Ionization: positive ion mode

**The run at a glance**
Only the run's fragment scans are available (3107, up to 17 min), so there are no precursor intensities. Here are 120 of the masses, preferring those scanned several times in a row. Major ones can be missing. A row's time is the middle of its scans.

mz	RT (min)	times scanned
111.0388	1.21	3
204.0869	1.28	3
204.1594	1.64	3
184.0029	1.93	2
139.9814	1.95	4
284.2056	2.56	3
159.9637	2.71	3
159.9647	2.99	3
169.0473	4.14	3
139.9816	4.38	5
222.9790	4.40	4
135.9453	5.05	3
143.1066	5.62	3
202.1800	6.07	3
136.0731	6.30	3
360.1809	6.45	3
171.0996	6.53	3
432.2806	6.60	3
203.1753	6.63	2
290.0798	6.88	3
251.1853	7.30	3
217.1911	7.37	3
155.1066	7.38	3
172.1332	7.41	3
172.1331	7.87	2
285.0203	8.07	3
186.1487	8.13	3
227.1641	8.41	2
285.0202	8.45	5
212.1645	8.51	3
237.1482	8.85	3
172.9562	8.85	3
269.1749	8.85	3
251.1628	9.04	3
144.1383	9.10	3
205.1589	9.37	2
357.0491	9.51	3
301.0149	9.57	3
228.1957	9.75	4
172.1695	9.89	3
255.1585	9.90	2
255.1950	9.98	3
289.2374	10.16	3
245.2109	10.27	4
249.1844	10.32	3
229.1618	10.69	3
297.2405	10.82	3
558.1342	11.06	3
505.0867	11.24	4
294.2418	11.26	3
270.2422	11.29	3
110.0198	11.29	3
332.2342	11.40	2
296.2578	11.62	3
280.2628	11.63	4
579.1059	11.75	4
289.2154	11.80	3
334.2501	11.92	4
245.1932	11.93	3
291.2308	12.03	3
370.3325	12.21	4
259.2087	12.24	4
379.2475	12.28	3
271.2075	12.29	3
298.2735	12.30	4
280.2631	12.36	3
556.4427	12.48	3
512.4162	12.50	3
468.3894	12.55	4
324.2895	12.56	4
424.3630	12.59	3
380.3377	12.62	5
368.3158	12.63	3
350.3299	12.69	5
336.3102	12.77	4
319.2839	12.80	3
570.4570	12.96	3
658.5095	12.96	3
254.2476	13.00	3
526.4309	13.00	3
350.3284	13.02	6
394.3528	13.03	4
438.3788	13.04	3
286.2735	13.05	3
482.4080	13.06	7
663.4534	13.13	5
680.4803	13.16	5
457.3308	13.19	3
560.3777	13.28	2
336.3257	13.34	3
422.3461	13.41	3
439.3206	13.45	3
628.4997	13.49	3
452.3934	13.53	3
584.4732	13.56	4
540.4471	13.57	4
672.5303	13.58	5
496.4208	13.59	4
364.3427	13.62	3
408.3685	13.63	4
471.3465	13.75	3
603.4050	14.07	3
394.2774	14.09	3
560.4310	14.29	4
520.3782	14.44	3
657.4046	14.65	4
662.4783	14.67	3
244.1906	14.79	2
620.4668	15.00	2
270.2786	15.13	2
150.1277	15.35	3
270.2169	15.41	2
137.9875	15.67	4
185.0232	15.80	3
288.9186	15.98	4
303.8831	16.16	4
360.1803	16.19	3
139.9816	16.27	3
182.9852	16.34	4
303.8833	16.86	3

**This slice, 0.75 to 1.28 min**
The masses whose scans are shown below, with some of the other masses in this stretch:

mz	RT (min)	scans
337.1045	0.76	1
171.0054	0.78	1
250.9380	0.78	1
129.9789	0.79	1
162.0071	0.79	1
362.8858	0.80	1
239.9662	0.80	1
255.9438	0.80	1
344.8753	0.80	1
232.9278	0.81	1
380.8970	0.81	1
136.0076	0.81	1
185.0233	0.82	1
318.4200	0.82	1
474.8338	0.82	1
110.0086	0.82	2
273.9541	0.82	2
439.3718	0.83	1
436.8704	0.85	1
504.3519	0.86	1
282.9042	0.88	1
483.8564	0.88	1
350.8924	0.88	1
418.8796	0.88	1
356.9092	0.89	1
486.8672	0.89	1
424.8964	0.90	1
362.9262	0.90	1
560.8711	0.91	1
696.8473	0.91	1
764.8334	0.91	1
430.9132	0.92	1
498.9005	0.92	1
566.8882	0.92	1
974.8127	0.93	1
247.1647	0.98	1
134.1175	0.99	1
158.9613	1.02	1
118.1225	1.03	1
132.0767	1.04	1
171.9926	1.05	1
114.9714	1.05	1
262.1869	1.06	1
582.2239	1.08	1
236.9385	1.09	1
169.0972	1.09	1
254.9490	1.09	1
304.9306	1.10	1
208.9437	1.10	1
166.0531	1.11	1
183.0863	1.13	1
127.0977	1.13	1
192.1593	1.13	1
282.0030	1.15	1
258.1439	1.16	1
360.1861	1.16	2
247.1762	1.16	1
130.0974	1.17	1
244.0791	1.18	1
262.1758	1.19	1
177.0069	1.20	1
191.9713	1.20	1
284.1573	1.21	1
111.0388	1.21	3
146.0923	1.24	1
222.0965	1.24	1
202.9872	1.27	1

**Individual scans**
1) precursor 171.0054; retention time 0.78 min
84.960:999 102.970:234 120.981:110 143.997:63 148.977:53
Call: Ion formula probably C3H8O6P+. Some main peaks are unassigned, so the spectrum may be mixed.

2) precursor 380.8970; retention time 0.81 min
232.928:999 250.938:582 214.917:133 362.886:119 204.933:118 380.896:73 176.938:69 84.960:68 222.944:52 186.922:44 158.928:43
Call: Likely inorganic or metal-containing ion.

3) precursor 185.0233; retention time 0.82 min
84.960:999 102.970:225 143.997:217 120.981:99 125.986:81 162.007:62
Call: Likely calcium adduct ion: CaC5H9N2O3+.

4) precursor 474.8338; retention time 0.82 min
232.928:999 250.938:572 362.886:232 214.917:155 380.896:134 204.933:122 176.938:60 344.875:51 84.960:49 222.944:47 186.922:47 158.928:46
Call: Likely inorganic or metal-containing ion.

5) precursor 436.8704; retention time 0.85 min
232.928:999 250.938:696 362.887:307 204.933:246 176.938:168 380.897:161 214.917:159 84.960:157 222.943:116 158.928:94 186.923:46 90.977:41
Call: Likely inorganic or metal-containing ion.

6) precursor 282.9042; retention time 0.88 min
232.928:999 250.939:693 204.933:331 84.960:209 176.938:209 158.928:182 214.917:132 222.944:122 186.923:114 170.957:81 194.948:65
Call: Likely inorganic or metal-containing ion.

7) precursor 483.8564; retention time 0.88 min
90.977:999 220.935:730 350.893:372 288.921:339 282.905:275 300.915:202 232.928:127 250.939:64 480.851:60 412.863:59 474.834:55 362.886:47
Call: Likely inorganic or metal-containing ion.

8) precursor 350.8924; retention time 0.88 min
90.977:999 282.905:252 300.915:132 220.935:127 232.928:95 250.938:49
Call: Likely inorganic or metal-containing ion.

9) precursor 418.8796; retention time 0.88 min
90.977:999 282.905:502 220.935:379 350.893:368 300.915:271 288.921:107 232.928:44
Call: Likely inorganic or metal-containing ion.

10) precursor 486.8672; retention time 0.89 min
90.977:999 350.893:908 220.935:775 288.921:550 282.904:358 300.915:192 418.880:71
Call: Likely inorganic or metal-containing ion.

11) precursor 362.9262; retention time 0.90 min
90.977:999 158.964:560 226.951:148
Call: Likely salt cluster ion.

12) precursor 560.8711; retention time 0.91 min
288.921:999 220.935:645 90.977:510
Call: Likely inorganic or metal-containing ion.

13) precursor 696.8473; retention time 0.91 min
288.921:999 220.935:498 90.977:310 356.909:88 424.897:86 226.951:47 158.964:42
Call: Likely inorganic or metal-containing ion.

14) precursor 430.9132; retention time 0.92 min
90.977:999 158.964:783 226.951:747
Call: Likely salt cluster ion.

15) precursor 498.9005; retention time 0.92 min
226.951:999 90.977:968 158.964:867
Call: Likely salt cluster ion.

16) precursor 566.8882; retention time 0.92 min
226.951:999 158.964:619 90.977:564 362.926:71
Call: Likely salt cluster ion.

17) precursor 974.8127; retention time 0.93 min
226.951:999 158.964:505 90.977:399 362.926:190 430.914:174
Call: Likely salt cluster ion.

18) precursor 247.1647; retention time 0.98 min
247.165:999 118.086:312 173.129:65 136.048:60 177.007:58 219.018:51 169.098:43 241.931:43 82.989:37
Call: Ion formula probably C11H23N2O4+. Class: Carboxylic acids and derivatives.
Peak formulas, by exact mass:
  m/z 247.165 precursor
  m/z 173.129 C8H17N2O2+ (C3H6O2 lost)
  m/z 169.098 C8H13N2O2+
  m/z 118.086 C5H12NO2+

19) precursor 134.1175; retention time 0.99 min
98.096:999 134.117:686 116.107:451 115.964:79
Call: [M+H]+ of C6H15NO2, probably Diisopropanolamine, CC(O)CNCC(C)O. Class: Organooxygen compounds.
Peak formulas, by exact mass:
  m/z 134.117 precursor
  m/z 116.107 C6H14NO+ (H2O lost)
  m/z 98.096 C6H12N+ (2 H2O lost)
Chance of each structure for C6H15NO2 [M+H]+:
  0.88 Diisopropanolamine, CC(O)CNCC(C)O
  0.12 none of these

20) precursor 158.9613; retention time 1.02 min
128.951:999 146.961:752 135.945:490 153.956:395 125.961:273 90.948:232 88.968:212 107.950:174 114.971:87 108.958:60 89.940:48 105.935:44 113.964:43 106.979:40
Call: Likely salt cluster ion.

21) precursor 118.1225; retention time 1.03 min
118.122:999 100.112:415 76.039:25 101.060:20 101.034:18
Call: Ion C6H16NO+, likely [M+H]+ of C6H15NO; structure open. Class: Organonitrogen compounds.
Peak formulas, by exact mass:
  m/z 118.122 precursor
  m/z 100.112 C6H14N+ (H2O lost)
Chance of each structure for C6H15NO [M+H]+:
  0.22 N,N-Diethylethanolamine, CCN(CC)CCO
  0.06 3-(propylamino)propan-1-ol, CCCNCCCO
  0.72 none of these

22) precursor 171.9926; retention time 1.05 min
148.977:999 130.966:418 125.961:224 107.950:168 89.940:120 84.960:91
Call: Likely inorganic or metal-containing ion.

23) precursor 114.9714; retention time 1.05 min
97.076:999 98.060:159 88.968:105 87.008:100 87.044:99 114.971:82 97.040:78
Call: Unassigned.

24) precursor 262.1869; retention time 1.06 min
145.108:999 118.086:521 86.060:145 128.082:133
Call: Formula candidates: C10H24N5O3+ 0.59. The first would be C10H23N5O3 as [M+H]+. Under C10H24N5O3+: assigned product ions: 145.108 C5H13N4O+, 128.082 C5H10N3O+, 118.086 C5H12NO2+, 86.060 C4H8NO+.

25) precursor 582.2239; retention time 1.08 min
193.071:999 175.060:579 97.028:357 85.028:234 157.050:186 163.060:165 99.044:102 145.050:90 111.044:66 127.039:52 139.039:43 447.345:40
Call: [M+NH4]+ of C20H36O18; a weak lead is OCC(O)C1OC(O)C(O)C(OC2OC(C(O)CO)C(O)C(OC3OC(CO)C(O)C(O)C3O)C2O)C1O or something close to it.
Peak formulas, by exact mass:
  m/z 193.071 C7H13O6+
  m/z 175.060 C7H11O5+
  m/z 163.060 C6H11O5+
  m/z 157.050 C7H9O4+
  m/z 145.050 C6H9O4+
  m/z 139.039 C7H7O3+
  m/z 127.039 C6H7O3+
  m/z 111.044 C6H7O2+
  m/z 99.044 C5H7O2+
  m/z 97.028 C5H5O2+
  m/z 85.028 C4H5O2+

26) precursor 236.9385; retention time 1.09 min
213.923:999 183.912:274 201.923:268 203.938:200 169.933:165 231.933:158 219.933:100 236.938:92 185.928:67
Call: Likely inorganic or metal-containing ion.

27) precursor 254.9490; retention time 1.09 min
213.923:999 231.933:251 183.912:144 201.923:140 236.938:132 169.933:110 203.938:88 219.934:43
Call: Likely inorganic or metal-containing ion.

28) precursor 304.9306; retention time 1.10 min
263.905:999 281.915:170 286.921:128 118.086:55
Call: Likely inorganic or metal-containing ion.

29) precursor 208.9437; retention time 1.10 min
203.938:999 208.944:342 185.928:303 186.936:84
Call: Likely inorganic or metal-containing ion.

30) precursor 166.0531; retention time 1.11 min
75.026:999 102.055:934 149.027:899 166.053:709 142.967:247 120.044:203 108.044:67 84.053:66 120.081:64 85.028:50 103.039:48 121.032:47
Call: [M+H]+ of C5H11NO3S, probably Methionine sulfoxide, C[S+]([O-])CCC(N)C(=O)O.
Peak formulas, by exact mass:
  m/z 166.053 precursor
  m/z 149.027 C5H9O3S+ (NH3 lost)
  m/z 121.032 C4H9O2S+ (CH3NO lost)
  m/z 103.039 C4H7O3+ (CH5NS lost)
  m/z 102.055 C4H8NO2+ (*CCC(N)C(=O)O)
  m/z 85.028 C4H5O2+
  m/z 75.026 C3H7S+ (C2H5NO3 lost)
Chance of each structure for C5H11NO3S [M+H]+:
  0.86 Methionine sulfoxide, C[S+]([O-])CCC(N)C(=O)O
  0.14 none of these

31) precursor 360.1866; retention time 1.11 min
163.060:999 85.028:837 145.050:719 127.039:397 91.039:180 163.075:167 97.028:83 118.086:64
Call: Ion C13H30NO10+, likely [M+NH4]+ of C13H26O10; structure open. A better scan would help confirm this.
Peak formulas, by exact mass:
  m/z 163.075 C10H11O2+
  m/z 163.060 C6H11O5+
  m/z 145.050 C6H9O4+
  m/z 127.039 C6H7O3+
  m/z 97.028 C5H5O2+
  m/z 91.039 C3H7O3+
  m/z 85.028 C4H5O2+

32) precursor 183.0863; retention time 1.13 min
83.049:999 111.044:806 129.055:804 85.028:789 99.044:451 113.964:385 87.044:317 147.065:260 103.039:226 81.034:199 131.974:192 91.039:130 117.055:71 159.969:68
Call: Likely Mannitol, OCC(O)C(O)C(O)C(O)CO or a close isomer (C6H14O6, [M+H]+). Class: Organooxygen compounds.
Peak formulas, by exact mass:
  m/z 147.065 C6H11O4+ (2 H2O lost)
  m/z 129.055 C6H9O3+ (3 H2O lost)
  m/z 117.055 C5H9O3+
  m/z 111.044 C6H7O2+
  m/z 103.039 C4H7O3+
  m/z 99.044 C5H7O2+
  m/z 91.039 C3H7O3+ (C3H8O3 lost)
  m/z 87.044 C4H7O2+
  m/z 85.028 C4H5O2+
  m/z 83.049 C5H7O+
  m/z 81.034 C5H5O+

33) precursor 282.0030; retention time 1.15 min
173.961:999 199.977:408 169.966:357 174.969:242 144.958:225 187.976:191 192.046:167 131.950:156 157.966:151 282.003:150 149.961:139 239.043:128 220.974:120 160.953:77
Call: Likely inorganic or metal-containing ion.

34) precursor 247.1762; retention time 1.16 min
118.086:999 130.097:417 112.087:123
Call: Formula candidates: C10H23N4O3+ 0.57. The first would be C10H22N4O3 as [M+H]+. Under C10H23N4O3+: fragment formulas: 130.097 C5H12N3O+, 118.086 C5H12NO2+, 112.087 C5H10N3+.

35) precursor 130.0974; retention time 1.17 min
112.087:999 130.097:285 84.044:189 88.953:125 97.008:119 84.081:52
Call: Ion C5H12N3O+, likely [M+H]+ of C5H11N3O; structure open.
Peak formulas, by exact mass:
  m/z 130.097 precursor
  m/z 112.087 C5H10N3+ (H2O lost)
  m/z 84.044 C4H6NO+ (CH6N2 lost)

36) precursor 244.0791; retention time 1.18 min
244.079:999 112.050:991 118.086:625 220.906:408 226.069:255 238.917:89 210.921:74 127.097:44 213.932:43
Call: Ion formula probably C8H15NNaO6+.

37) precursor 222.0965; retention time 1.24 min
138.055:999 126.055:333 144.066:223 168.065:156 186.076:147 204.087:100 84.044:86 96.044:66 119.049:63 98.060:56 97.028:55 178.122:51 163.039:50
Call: C8H15NO6, seen as [M+H]+. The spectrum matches N-acetylglucosamine, CC(=O)NC1C(O)OC(CO)C(O)C1O (MSI level 2). The spectrum does not separate it from N-Acetyl-D-Mannosamine (CC(=O)NC(C=O)C(O)C(O)C(O)CO).
Peak formulas, by exact mass:
  m/z 204.087 C8H14NO5+ (H2O lost)
  m/z 186.076 C8H12NO4+ (2 H2O lost)
  m/z 168.065 C8H10NO3+ (3 H2O lost)
  m/z 144.066 C6H10NO3+ (C2H6O3 lost)
  m/z 138.055 C7H8NO2+
  m/z 126.055 C6H8NO2+
  m/z 98.060 C5H8NO+
  m/z 97.028 C5H5O2+
  m/z 96.044 C5H6NO+
  m/z 84.044 C4H6NO+

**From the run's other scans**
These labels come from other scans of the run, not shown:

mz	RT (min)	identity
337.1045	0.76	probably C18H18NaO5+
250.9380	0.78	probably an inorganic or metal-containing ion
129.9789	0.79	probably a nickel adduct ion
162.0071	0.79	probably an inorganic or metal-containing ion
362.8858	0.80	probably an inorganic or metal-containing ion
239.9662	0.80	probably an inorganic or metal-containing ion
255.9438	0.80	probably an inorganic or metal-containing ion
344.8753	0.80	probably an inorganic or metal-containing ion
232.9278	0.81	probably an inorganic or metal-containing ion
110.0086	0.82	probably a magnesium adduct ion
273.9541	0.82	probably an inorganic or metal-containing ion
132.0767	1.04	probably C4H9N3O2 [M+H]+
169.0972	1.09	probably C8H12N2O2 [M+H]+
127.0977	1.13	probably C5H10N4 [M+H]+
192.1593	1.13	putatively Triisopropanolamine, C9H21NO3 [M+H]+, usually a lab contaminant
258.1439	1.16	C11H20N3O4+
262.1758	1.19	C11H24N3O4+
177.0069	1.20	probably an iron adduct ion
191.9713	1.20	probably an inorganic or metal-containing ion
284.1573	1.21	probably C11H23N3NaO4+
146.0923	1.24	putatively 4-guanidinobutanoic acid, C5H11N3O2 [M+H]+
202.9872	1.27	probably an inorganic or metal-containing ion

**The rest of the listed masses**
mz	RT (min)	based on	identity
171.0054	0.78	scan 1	tentatively C3H8O6P+ (the spectrum may be mixed)
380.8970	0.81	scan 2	probably an inorganic or metal-containing ion
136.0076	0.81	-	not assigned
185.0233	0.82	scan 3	probably a calcium adduct ion
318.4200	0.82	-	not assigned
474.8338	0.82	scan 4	probably an inorganic or metal-containing ion
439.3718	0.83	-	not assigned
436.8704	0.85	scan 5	probably an inorganic or metal-containing ion
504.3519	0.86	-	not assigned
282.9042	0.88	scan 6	probably an inorganic or metal-containing ion
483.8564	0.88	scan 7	probably an inorganic or metal-containing ion
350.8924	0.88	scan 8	probably an inorganic or metal-containing ion
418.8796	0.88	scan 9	probably an inorganic or metal-containing ion
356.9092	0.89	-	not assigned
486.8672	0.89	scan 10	probably an inorganic or metal-containing ion
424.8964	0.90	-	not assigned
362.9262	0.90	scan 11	probably a salt cluster ion
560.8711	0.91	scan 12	probably an inorganic or metal-containing ion
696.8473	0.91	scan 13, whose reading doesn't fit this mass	not assigned
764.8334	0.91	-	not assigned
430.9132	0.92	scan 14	probably a salt cluster ion
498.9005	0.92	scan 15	probably a salt cluster ion
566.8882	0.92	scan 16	probably a salt cluster ion
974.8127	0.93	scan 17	probably a salt cluster ion
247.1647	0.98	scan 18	tentatively C11H23N2O4+
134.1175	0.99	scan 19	likely Diisopropanolamine, C6H15NO2 [M+H]+, usually a lab contaminant
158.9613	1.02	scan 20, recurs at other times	probably a salt cluster ion (perhaps background, or a peak's tail)
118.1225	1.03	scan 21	probably C6H15NO [M+H]+
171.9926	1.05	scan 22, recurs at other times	probably an inorganic or metal-containing ion (perhaps background, or a peak's tail)
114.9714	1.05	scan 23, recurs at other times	not assigned (perhaps background, or a peak's tail)
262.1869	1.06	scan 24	not assigned
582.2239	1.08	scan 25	tentatively OCC(O)C1OC(O)C(O)C(OC2OC(C(O)CO)C(O)C(OC3OC(CO)C(O)C(O)C3O)C2O)C1O or an isomer, C20H36O18 [M+NH4]+
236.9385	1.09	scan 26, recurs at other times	probably an inorganic or metal-containing ion (perhaps background, or a peak's tail)
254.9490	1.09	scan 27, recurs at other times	probably an inorganic or metal-containing ion (perhaps background, or a peak's tail)
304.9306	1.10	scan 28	probably an inorganic or metal-containing ion
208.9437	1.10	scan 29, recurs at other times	probably an inorganic or metal-containing ion (perhaps background, or a peak's tail)
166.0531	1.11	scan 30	likely Methionine sulfoxide, C5H11NO3S [M+H]+
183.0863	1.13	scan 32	likely Mannitol or an isomer, C6H14O6 [M+H]+
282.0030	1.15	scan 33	probably an inorganic or metal-containing ion
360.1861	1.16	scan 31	probably C13H26O10 [M+NH4]+
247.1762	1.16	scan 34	not assigned
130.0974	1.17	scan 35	probably C5H11N3O [M+H]+
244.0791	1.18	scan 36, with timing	probably [M+Na]+ of the molecule that gives 222.0965 (putatively N-acetylglucosamine or an isomer)
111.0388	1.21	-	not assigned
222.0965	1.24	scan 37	putatively N-acetylglucosamine or an isomer, C8H15NO6 [M+H]+

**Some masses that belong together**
- At 1.24 min, 2 masses probably come from one molecule, putatively N-acetylglucosamine or an isomer (C8H15NO6): 222.0965 [M+H]+ and 244.0791 [M+Na]+.